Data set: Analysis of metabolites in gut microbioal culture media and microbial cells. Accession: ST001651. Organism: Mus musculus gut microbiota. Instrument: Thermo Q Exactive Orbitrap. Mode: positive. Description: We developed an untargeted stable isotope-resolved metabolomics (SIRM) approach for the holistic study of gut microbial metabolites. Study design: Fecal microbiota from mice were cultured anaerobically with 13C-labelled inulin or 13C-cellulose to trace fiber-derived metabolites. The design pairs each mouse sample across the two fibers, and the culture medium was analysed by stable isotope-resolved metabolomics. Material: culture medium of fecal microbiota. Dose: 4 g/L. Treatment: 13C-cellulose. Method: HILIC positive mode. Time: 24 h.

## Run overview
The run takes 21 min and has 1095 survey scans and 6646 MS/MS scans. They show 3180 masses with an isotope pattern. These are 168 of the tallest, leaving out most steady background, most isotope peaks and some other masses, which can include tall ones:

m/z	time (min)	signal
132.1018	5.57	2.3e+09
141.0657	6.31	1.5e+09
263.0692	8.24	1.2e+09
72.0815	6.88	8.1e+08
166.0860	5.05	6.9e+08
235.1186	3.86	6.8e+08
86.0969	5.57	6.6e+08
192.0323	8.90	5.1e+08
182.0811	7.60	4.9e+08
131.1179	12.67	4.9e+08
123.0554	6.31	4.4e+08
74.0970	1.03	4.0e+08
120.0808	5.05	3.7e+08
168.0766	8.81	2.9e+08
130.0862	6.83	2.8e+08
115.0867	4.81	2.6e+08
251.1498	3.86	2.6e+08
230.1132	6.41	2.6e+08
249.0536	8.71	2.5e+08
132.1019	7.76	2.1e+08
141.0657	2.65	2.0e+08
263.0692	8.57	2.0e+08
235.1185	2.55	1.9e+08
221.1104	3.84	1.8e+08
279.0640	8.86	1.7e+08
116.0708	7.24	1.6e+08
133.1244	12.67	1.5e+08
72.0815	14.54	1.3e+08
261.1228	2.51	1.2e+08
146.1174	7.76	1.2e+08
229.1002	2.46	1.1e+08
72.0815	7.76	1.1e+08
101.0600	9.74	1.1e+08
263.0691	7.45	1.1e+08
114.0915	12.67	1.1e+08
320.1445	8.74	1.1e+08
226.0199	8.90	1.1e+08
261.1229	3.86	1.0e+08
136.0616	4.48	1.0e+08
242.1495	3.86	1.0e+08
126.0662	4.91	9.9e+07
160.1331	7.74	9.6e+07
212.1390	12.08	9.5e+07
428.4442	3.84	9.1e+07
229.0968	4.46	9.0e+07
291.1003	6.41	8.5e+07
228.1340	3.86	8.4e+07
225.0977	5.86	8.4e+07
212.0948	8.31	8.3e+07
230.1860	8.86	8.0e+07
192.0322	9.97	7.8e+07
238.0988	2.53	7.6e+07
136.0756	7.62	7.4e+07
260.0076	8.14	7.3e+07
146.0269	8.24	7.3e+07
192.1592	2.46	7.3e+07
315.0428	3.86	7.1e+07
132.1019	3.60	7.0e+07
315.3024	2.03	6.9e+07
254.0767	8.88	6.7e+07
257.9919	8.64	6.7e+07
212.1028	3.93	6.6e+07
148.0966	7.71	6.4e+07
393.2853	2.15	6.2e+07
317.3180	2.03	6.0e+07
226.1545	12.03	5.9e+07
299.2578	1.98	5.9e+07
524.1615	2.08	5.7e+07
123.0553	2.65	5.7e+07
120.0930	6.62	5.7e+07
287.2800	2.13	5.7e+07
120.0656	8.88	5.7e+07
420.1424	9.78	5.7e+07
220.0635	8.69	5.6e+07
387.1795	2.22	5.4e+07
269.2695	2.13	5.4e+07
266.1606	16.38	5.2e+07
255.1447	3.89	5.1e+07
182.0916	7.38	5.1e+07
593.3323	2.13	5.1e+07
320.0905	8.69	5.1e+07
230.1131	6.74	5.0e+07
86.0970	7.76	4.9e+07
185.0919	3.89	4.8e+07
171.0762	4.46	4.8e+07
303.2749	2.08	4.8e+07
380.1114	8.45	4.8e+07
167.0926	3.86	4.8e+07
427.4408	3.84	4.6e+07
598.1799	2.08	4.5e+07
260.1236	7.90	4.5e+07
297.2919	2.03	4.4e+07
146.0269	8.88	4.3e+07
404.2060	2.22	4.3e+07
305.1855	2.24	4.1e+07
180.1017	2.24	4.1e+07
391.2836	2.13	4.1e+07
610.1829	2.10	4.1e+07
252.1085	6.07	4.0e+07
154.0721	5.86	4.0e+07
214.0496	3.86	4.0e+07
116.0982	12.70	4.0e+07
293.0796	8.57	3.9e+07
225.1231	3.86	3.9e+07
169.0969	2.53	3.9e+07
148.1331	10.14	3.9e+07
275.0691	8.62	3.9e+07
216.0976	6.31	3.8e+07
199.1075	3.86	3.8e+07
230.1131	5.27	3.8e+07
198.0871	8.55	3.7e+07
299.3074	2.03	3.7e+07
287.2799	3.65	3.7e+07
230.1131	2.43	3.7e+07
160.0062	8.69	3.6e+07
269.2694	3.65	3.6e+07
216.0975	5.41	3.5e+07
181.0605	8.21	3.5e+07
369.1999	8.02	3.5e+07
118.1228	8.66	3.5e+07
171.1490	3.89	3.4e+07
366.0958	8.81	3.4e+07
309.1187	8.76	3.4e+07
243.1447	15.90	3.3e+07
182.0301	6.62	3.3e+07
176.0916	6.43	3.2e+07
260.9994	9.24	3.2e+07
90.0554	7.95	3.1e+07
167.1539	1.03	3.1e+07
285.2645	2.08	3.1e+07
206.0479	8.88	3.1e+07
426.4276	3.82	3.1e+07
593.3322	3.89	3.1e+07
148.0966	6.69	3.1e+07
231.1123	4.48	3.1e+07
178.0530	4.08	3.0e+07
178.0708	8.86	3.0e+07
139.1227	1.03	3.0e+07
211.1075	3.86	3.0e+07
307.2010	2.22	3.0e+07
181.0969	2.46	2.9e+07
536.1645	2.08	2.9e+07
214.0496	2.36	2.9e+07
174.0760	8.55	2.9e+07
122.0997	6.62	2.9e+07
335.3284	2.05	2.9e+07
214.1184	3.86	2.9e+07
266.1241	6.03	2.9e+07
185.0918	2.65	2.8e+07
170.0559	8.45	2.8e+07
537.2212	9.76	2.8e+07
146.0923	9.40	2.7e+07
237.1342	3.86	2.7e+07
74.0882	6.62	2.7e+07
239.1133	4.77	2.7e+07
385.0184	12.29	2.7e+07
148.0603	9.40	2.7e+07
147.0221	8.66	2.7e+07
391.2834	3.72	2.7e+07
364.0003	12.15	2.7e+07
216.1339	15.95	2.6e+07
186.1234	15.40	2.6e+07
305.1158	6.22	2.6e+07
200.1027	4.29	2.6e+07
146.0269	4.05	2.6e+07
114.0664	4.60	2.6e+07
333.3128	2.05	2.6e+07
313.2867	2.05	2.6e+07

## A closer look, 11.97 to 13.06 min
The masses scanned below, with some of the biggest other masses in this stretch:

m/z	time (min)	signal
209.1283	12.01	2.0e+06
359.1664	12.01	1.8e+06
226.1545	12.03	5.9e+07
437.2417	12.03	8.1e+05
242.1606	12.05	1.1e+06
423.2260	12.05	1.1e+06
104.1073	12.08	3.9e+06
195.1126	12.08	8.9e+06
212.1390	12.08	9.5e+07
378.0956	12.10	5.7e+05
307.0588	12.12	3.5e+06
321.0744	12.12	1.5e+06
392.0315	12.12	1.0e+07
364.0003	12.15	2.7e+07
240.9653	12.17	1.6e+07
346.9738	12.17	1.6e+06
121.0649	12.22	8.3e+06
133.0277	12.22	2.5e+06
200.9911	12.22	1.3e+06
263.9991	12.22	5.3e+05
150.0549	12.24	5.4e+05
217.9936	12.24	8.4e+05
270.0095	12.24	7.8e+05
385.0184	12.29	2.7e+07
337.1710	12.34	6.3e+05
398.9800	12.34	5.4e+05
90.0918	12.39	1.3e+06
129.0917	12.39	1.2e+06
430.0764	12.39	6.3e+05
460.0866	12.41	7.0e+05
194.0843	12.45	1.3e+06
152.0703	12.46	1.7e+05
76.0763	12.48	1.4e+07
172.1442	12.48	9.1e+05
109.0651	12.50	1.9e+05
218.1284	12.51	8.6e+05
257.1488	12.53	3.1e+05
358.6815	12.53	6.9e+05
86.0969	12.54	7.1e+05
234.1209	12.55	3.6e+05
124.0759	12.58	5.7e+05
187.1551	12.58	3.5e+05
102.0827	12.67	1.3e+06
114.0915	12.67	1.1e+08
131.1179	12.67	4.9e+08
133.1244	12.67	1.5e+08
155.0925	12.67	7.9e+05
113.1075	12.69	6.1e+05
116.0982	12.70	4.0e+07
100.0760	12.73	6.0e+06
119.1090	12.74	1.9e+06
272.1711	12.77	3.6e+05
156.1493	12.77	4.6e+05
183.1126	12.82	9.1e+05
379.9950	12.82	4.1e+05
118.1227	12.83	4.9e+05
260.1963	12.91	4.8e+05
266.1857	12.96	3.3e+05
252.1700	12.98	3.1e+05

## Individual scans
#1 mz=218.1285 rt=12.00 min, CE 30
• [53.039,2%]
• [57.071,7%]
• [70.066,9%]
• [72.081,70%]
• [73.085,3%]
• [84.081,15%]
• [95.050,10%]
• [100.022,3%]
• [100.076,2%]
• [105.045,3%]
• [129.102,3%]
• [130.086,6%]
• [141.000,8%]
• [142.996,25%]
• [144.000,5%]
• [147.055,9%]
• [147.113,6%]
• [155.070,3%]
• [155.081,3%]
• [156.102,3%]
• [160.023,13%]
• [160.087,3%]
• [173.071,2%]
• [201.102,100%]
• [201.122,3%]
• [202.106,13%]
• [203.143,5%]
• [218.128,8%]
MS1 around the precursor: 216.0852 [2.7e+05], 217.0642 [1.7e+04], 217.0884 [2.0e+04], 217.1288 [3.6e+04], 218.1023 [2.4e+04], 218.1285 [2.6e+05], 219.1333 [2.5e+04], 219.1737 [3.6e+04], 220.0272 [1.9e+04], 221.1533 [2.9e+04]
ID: Likely formula C12H15N3O ([M+H]+, ion C12H16N3O+).
Candidates for C12H15N3O [M+H]+, with the chance of each:
- 3-(4-aminobutyl)quinazolin-4-one, NCCCCn1cnc2ccccc2c1=O (12%)
- N-(4-aminobutyl)-4-cyanobenzamide, N#Cc1ccc(C(=O)NCCCCN)cc1 (in silico) (4%)
- none of these (84%)
Annotated peaks:
- 218.128 = precursor
- 201.102 = C12H13N2O+ (loss of NH3)
- 147.055 = C8H7N2O+ (loss of C4H9N)
- 95.050 = C6H7O+
- 84.081 = C5H10N+
- 72.081 = C4H10N+
- 70.066 = C4H8N+
- 57.071 = C4H9+

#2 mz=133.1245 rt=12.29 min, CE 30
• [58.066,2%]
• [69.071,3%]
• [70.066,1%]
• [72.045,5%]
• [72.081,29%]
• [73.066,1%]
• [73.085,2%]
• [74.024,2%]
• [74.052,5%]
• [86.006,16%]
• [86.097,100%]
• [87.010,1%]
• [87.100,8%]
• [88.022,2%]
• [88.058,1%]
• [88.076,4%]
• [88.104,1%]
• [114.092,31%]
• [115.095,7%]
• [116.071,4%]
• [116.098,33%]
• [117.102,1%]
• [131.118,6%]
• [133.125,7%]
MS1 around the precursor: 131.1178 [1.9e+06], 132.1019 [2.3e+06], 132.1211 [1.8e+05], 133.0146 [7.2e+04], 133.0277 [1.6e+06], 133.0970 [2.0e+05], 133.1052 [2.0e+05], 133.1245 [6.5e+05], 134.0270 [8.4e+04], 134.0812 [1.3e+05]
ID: Likely formula C6H14N2O ([M+H]+, ion C6H15N2O+). The selected precursor is its M+2 isotope peak. The spectrum may be mixed.

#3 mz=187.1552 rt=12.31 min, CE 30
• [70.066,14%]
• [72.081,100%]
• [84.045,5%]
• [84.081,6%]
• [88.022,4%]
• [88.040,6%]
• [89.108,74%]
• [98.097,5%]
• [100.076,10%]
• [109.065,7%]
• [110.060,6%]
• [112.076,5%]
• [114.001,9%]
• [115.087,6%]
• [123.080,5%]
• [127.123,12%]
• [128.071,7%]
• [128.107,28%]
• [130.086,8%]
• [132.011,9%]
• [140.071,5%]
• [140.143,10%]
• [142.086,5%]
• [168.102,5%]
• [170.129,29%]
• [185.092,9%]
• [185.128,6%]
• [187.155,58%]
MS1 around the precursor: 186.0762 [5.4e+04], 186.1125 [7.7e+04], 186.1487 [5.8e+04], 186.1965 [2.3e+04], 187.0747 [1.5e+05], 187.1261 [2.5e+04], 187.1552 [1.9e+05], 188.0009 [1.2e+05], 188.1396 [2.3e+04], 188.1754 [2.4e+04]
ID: Ion formula probably C8H19N4O+. The spectrum may be mixed.
Candidates for C8H18N4O [M+H]+, with the chance of each:
- C3:0 Agmatine, CCC(=O)NCCCCNC(=N)N (15%)
- none of these (85%)
Annotated peaks:
- 187.155 = precursor
- 170.129 = C8H16N3O+ (loss of NH3)
- 128.107 = C7H14NO+ (loss of CH5N3)
- 127.123 = C7H15N2+ (loss of CH4N2O)
- 115.087 = C5H11N2O+ (loss of C3H8N2)
- 112.076 = C6H10NO+ (loss of C2H9N3)
- 100.076 = C5H10NO+ (loss of C3H9N3)
- 98.097 = C6H12N+ (loss of C2H7N3O)
- 89.108 = C4H13N2+ (loss of C4H6N2O)
- 84.081 = C5H10N+
- 84.045 = C4H6NO+
- 72.081 = C4H10N+
- 70.066 = C4H8N+

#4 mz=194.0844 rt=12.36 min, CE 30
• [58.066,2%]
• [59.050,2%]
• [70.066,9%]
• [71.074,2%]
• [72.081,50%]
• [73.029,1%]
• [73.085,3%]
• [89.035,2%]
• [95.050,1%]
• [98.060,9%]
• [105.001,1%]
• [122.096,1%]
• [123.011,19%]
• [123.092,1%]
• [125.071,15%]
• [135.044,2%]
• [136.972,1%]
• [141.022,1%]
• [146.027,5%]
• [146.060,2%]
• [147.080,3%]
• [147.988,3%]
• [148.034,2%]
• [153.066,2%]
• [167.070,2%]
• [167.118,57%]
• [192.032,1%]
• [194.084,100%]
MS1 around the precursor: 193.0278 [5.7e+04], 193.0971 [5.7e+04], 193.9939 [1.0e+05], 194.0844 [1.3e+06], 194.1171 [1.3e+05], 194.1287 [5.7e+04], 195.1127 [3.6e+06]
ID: Ion formula probably C7H16NO3S+.
Candidates for C7H16NO3S [M]+, with the chance of each:
- C=C[N+](C)(C)CCCS(=O)(=O)O (in silico) (12%)
- none of these (88%)
Annotated peaks:
- 194.084 = precursor
- 146.027 = C5H8NO2S+
- 123.011 = C3H7O3S+ (loss of C4H9N)
- 98.060 = C5H8NO+
- 72.081 = C4H10N+
- 70.066 = C4H8N+

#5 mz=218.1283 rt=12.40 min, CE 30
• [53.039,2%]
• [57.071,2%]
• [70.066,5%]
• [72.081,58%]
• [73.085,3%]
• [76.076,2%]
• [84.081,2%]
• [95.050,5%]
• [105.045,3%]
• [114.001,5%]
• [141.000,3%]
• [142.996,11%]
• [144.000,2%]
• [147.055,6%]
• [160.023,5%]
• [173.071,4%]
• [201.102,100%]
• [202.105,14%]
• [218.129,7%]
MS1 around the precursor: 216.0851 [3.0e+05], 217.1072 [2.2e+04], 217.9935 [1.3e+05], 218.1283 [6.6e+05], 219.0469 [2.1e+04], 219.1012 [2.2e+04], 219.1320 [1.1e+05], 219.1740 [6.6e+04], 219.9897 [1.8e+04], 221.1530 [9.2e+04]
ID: Likely formula C12H15N3O ([M+H]+, ion C12H16N3O+).
Candidates for C12H15N3O [M+H]+, with the chance of each:
- 3-(4-aminobutyl)quinazolin-4-one, NCCCCn1cnc2ccccc2c1=O (12%)
- N-(4-aminobutyl)-4-cyanobenzamide, N#Cc1ccc(C(=O)NCCCCN)cc1 (in silico) (4%)
- none of these (84%)
Annotated peaks:
- 218.129 = precursor
- 201.102 = C12H13N2O+ (loss of NH3)
- 147.055 = C8H7N2O+ (loss of C4H9N)
- 95.050 = C6H7O+
- 72.081 = C4H10N+
- 70.066 = C4H8N+

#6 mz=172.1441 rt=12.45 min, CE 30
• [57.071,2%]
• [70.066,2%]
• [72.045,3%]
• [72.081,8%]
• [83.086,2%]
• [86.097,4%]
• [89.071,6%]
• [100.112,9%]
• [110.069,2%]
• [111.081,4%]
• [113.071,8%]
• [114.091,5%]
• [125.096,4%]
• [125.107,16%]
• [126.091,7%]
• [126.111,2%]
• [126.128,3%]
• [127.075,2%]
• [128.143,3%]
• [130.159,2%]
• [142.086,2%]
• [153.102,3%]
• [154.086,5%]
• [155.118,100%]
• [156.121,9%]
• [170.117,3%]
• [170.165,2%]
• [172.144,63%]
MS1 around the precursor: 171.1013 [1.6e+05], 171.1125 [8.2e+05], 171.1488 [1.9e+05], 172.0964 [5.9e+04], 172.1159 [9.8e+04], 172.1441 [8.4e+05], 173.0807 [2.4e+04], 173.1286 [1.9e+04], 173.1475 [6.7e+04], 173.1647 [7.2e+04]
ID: Ion formula C8H18N3O+; adduct and structure open.
Annotated peaks:
- 172.144 = precursor
- 155.118 = C8H15N2O+ (loss of NH3)
- 126.091 = C7H12NO+ (loss of CH6N2)
- 125.107 = C7H13N2+ (loss of CH5NO)
- 114.091 = C6H12NO+ (loss of C2H6N2)
- 113.071 = C5H9N2O+ (loss of C3H9N)
- 111.081 = C7H11O+ (loss of CH7N3)
- 100.112 = C6H14N+ (loss of C2H4N2O)
- 89.071 = C3H9N2O+ (loss of C5H9N)
- 86.097 = C5H12N+ (loss of C3H6N2O)
- 72.081 = C4H10N+

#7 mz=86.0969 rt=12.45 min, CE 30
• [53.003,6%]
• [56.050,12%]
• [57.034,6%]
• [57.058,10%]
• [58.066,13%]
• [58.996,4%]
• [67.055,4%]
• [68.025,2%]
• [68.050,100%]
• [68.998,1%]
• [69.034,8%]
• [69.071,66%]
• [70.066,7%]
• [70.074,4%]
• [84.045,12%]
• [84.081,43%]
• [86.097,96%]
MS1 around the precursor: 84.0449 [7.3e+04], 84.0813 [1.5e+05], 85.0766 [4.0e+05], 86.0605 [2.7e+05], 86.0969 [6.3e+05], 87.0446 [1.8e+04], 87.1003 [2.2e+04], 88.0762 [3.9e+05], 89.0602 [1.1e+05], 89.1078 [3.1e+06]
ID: Likely formula C5H11N ([M+H]+, ion C5H12N+).

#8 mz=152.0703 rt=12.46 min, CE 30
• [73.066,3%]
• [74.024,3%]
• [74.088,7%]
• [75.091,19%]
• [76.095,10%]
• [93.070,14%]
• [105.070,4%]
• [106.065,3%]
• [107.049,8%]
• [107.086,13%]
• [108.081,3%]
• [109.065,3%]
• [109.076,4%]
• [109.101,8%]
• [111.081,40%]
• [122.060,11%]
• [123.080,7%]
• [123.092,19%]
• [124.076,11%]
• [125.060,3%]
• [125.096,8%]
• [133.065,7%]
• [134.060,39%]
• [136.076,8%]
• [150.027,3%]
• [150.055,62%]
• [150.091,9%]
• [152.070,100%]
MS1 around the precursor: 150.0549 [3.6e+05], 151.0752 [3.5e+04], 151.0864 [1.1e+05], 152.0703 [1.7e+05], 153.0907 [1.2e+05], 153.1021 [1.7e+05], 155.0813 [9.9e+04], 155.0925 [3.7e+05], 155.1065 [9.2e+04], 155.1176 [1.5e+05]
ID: Ion formula C8H10NO2+; adduct and structure open.

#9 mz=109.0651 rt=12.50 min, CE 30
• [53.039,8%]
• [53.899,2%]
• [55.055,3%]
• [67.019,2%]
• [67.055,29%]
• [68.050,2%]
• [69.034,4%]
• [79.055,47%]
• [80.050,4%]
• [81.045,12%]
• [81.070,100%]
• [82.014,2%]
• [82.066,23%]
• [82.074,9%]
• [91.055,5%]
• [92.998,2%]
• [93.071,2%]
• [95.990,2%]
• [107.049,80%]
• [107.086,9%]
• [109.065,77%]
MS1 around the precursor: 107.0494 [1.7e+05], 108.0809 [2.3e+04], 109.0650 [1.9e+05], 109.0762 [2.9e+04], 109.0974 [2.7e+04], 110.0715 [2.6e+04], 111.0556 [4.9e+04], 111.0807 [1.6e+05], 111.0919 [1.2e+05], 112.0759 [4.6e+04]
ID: Ion formula C7H9O+; adduct and structure open.
Annotated peaks:
- 109.065 = precursor
- 91.055 = C7H7+ (loss of H2O)
- 81.070 = C6H9+ (loss of CO)
- 79.055 = C6H7+ (loss of CH2O)
- 69.034 = C4H5O+ (loss of C3H4)
- 67.055 = C5H7+ (loss of C2H2O)
- 53.039 = C4H5+ (loss of C3H4O)

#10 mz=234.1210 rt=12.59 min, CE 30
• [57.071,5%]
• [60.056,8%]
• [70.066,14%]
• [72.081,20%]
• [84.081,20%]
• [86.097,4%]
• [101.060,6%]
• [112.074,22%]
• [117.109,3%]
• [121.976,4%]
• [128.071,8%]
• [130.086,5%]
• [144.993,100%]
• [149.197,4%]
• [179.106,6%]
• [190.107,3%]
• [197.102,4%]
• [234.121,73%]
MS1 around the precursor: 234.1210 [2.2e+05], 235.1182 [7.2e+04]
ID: Ion formula C10H17N3NaO2+; adduct and structure open. This ion alone may not settle the call.

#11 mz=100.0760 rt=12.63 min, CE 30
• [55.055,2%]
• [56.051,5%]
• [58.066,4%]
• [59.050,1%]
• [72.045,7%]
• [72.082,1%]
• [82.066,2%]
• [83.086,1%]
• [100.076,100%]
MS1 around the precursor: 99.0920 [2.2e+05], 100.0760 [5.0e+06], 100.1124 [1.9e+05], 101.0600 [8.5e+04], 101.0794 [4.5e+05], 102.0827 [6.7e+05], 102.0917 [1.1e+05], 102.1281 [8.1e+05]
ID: Ion formula C5H10NO+; adduct and structure open.
Annotated peaks:
- 100.076 = precursor
- 82.066 = C5H8N+ (loss of H2O)
- 72.082 = C4H10N+ (loss of CO)
- 72.045 = C3H6NO+ (loss of C2H4)
- 59.050 = C3H7O+ (loss of C2H3N)
- 58.066 = C3H8N+ (loss of C2H2O)

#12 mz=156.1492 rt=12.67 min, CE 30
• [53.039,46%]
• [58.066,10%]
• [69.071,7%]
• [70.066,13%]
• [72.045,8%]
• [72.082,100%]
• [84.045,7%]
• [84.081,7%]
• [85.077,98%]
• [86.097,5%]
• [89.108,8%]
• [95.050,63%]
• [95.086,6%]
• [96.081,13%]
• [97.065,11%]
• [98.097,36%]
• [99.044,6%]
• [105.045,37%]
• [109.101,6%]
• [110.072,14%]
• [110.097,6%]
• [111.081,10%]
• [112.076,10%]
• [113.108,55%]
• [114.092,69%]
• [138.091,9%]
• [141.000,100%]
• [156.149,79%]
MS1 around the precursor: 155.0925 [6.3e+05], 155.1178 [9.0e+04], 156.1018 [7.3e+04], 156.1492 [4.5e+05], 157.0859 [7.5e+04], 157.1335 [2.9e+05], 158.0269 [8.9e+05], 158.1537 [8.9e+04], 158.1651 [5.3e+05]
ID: Ion formula probably C8H18N3+.
Annotated peaks:
- 156.149 = precursor
- 113.108 = C6H13N2+ (loss of C2H5N)
- 110.097 = C7H12N+ (loss of CH6N2)
- 98.097 = C6H12N+ (loss of C2H6N2)
- 96.081 = C6H10N+ (loss of C2H8N2)
- 95.086 = C7H11+ (loss of CH7N3)
- 89.108 = C4H13N2+ (loss of C4H5N)
- 86.097 = C5H12N+ (loss of C3H6N2)
- 85.077 = C4H9N2+ (loss of C4H9N)
- 84.081 = C5H10N+ (loss of C3H8N2)
- 72.082 = C4H10N+ (loss of C4H8N2)
- 70.066 = C4H8N+ (loss of C4H10N2)
- 69.071 = C5H9+ (loss of C3H9N3)
- 58.066 = C3H8N+ (loss of C5H10N2)
- 53.039 = C4H5+

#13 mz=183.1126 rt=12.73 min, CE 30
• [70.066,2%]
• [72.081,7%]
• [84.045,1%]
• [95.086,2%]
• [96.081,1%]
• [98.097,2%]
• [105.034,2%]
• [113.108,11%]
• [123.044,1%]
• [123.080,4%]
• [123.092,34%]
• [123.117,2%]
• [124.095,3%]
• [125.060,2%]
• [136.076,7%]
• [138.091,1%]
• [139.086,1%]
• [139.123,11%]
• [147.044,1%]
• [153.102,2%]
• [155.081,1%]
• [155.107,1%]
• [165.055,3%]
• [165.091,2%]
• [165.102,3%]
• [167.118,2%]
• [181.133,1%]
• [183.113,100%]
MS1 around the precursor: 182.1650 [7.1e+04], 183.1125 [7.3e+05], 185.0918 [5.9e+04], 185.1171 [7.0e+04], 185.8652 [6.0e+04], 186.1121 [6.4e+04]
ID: Ion formula C9H15N2O2+; adduct and structure open.
Annotated peaks:
- 183.113 = precursor
- 165.102 = C9H13N2O+ (loss of H2O)
- 153.102 = C8H13N2O+ (loss of CH2O)
- 139.123 = C8H15N2+ (loss of CO2)
- 136.076 = C8H10NO+ (loss of CH5NO)
- 125.060 = C7H9O2+ (loss of C2H6N2)
- 123.092 = C7H11N2+ (loss of C2H4O2)
- 123.080 = C8H11O+ (loss of CH4N2O)
- 113.108 = C6H13N2+ (loss of C3H2O2)
- 105.034 = C7H5O+
- 98.097 = C6H12N+ (loss of C3H3NO2)
- 95.086 = C7H11+ (loss of C2H4N2O2)
- 72.081 = C4H10N+
- 70.066 = C4H8N+

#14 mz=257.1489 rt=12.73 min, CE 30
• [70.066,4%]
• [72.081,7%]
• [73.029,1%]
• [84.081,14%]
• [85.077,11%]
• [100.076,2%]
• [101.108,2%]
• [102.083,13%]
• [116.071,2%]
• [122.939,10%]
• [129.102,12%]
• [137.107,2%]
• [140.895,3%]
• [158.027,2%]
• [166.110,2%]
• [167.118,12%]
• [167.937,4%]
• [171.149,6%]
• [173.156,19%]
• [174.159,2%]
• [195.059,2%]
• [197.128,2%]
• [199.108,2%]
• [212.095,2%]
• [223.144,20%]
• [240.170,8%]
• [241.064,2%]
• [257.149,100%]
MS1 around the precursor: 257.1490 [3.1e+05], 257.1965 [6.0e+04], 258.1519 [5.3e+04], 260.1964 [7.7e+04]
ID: Ion formula probably C12H21N2O4+. This ion alone may not settle the call.

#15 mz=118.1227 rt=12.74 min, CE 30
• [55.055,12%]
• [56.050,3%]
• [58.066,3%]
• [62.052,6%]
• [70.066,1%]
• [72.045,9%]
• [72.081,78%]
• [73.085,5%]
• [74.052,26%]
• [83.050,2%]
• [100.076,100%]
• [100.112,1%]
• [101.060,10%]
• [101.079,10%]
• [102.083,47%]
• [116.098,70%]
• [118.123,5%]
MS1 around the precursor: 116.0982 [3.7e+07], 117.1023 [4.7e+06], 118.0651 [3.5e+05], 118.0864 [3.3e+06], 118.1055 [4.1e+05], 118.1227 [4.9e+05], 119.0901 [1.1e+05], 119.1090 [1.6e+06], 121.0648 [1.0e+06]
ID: Likely formula C6H15NO ([M+H]+, ion C6H16NO+). Some main peaks are unassigned, so the spectrum may be mixed. The spectrum may be mixed.

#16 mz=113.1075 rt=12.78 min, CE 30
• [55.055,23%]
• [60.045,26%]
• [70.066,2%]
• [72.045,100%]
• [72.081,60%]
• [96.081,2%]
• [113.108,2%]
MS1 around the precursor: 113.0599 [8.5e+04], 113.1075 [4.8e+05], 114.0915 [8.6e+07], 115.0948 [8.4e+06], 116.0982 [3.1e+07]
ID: Ion formula C6H13N2+; adduct and structure open. Some main peaks are unassigned, so the spectrum may be mixed.

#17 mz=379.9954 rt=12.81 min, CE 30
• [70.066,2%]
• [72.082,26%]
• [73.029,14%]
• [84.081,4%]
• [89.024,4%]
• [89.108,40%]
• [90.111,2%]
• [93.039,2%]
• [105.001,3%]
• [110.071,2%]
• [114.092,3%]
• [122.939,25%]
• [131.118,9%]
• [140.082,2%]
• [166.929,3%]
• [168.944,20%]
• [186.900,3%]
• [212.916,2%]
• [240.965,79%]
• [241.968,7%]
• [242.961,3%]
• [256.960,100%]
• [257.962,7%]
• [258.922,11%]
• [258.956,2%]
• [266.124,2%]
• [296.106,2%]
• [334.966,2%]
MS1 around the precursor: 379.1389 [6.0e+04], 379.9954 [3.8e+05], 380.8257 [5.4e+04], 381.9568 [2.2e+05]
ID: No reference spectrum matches. No formula scored well. Small ions: 89.108 C4H13N2+, 73.029 C3H5O2+, 72.082 C4H10N+.

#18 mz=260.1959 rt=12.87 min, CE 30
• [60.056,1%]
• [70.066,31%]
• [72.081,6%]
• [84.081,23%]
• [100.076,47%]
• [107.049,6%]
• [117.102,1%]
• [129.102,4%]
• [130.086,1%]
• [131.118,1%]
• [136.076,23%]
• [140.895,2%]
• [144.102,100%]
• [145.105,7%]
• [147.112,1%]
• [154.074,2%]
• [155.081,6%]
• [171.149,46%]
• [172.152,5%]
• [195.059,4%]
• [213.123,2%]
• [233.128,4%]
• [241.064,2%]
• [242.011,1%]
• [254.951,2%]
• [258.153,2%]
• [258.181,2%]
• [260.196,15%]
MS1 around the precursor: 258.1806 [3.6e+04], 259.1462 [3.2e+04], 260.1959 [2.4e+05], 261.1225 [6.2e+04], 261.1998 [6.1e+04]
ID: Likely formula C12H25N3O3 ([M+H]+, ion C12H26N3O3+).
Candidates for C12H25N3O3 [M+H]+, with the chance of each:
- CC(=O)NCCCNCCCCNCCC(=O)O (in silico) (22%)
- none of these (78%)
Annotated peaks:
- 260.196 = precursor
- 171.149 = C9H19N2O+ (loss of C3H7NO2)
- 144.102 = C7H14NO2+
- 136.076 = C8H10NO+
- 107.049 = C7H7O+
- 100.076 = C5H10NO+
- 84.081 = C5H10N+
- 72.081 = C4H10N+
- 70.066 = C4H8N+

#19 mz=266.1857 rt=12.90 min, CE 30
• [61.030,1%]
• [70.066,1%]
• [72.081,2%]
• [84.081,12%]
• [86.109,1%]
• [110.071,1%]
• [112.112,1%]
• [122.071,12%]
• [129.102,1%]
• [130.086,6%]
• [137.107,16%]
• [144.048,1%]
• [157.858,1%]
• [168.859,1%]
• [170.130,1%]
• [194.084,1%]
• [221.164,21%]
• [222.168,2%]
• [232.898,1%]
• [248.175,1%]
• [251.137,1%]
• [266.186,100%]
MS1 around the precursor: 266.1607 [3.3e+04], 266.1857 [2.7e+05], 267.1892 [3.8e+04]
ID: Level 4: C14H23N3O2 | [M+H]+.
Annotated peaks:
- 266.186 = precursor
- 221.164 = C13H21N2O+ (loss of CH3NO)
- 137.107 = C8H13N2+
- 130.086 = C6H12NO2+
- 129.102 = C6H13N2O+
- 122.071 = C6H8N3+
- 112.112 = C7H14N+
- 110.071 = C5H8N3+
- 84.081 = C5H10N+
- 72.081 = C4H10N+
- 70.066 = C4H8N+

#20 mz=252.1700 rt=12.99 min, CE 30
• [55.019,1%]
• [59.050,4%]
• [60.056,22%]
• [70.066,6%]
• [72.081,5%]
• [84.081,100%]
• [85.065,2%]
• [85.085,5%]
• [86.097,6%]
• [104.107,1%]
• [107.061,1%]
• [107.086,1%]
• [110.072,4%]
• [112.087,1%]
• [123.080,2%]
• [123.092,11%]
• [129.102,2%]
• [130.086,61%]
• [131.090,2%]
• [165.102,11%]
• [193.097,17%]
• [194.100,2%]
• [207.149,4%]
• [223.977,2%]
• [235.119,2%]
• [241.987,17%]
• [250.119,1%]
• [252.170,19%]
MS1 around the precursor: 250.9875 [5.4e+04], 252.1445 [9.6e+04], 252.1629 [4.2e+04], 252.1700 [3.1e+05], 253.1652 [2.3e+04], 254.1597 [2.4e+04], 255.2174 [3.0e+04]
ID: Likely formula C13H22N3O2 ([M]+, ion C13H22N3O2+).
Candidates for C13H22N3O2 [M]+, with the chance of each:
- CN(C)c1cc[n+](CCCCC(N)C(=O)O)cc1 (in silico) (20%)
- none of these (80%)
Annotated peaks:
- 252.170 = precursor
- 193.097 = C10H13N2O2+ (loss of C3H9N)
- 165.102 = C9H13N2O+ (loss of C4H9NO)
- 130.086 = C6H12NO2+
- 123.092 = C7H11N2+
- 110.072 = C5H8N3+
- 86.097 = C5H12N+
- 84.081 = C5H10N+
- 72.081 = C4H10N+
- 70.066 = C4H8N+
- 59.050 = C3H7O+

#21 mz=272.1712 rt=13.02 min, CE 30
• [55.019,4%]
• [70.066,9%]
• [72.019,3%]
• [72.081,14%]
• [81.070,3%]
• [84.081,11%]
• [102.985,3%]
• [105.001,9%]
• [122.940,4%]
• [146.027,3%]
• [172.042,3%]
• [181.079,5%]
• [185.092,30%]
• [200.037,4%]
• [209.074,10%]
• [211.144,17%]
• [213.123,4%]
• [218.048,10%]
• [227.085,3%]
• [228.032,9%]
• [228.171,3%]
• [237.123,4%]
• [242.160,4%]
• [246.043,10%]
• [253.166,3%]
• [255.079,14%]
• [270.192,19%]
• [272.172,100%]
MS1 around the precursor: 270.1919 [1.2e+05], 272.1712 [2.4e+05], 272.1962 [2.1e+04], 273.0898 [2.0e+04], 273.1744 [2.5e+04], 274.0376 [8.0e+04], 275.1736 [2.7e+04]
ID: Ion formula probably C11H22N5O3+. This ion alone may not settle the call.

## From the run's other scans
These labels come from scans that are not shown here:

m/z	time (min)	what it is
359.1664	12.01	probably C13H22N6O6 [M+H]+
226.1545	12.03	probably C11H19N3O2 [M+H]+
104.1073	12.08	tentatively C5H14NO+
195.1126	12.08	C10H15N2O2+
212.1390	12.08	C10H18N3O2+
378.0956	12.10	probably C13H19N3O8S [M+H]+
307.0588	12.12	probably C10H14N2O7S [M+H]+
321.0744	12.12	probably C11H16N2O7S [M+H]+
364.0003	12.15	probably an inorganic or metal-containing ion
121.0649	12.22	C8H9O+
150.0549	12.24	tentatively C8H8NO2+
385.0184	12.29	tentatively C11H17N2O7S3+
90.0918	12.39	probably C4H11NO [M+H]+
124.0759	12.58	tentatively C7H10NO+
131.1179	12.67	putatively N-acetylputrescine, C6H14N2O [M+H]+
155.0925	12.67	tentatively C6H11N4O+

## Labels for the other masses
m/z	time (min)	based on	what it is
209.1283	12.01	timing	probably [M+H-NH3]+ of the molecule that gives 226.1545 (C11H19N3O2)
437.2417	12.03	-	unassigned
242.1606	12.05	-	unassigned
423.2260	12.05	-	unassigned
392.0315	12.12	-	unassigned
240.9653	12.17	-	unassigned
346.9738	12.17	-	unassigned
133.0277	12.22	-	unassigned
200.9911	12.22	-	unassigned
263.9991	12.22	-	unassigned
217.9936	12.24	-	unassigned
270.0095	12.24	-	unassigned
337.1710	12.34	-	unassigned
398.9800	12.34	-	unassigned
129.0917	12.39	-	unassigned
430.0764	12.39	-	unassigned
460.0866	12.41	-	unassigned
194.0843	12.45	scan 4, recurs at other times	tentatively C7H16NO3S+ (perhaps background, or a peak's tail)
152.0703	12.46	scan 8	probably C8H10NO2+
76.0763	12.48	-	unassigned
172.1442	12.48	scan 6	C8H18N3O+
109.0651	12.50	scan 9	C7H9O+
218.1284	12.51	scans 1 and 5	probably C12H15N3O [M+H]+
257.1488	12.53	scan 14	tentatively C12H21N2O4+
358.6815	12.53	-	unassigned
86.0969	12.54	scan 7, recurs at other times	probably C5H11N [M+H]+ (perhaps background, or a peak's tail)
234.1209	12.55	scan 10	probably C10H17N3NaO2+
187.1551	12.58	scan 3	tentatively C8H19N4O+ (the spectrum may be mixed)
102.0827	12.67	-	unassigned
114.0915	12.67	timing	probably [M+H-NH3]+ of the molecule that gives 131.1179 (putatively N-acetylputrescine)
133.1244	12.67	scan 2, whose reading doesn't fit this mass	unassigned
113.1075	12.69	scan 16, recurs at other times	probably C6H13N2+ (the spectrum may be mixed) (perhaps background, or a peak's tail)
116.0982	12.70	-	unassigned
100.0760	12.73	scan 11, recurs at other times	C5H10NO+ (perhaps background, or a peak's tail)
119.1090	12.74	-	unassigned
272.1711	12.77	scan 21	tentatively C11H22N5O3+
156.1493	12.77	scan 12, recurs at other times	tentatively C8H18N3+ (perhaps background, or a peak's tail)
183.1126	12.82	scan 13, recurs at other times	C9H15N2O2+ (perhaps background, or a peak's tail)
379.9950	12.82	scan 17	unassigned
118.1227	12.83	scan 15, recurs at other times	probably C6H15NO [M+H]+ (the spectrum may be mixed) (perhaps background, or a peak's tail)
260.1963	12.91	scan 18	probably C12H25N3O3 [M+H]+
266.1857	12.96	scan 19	probably C14H23N3O2 [M+H]+
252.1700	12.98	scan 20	probably C13H22N3O2 [M]+

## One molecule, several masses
- At 12.03 min, 2 masses probably come from one molecule, C11H19N3O2: 226.1545 [M+H]+ and 209.1283 [M+H-NH3]+.
- At 12.67 min, 2 masses probably come from one molecule, putatively N-acetylputrescine (C6H14N2O): 131.1179 [M+H]+ and 114.0915 [M+H-NH3]+.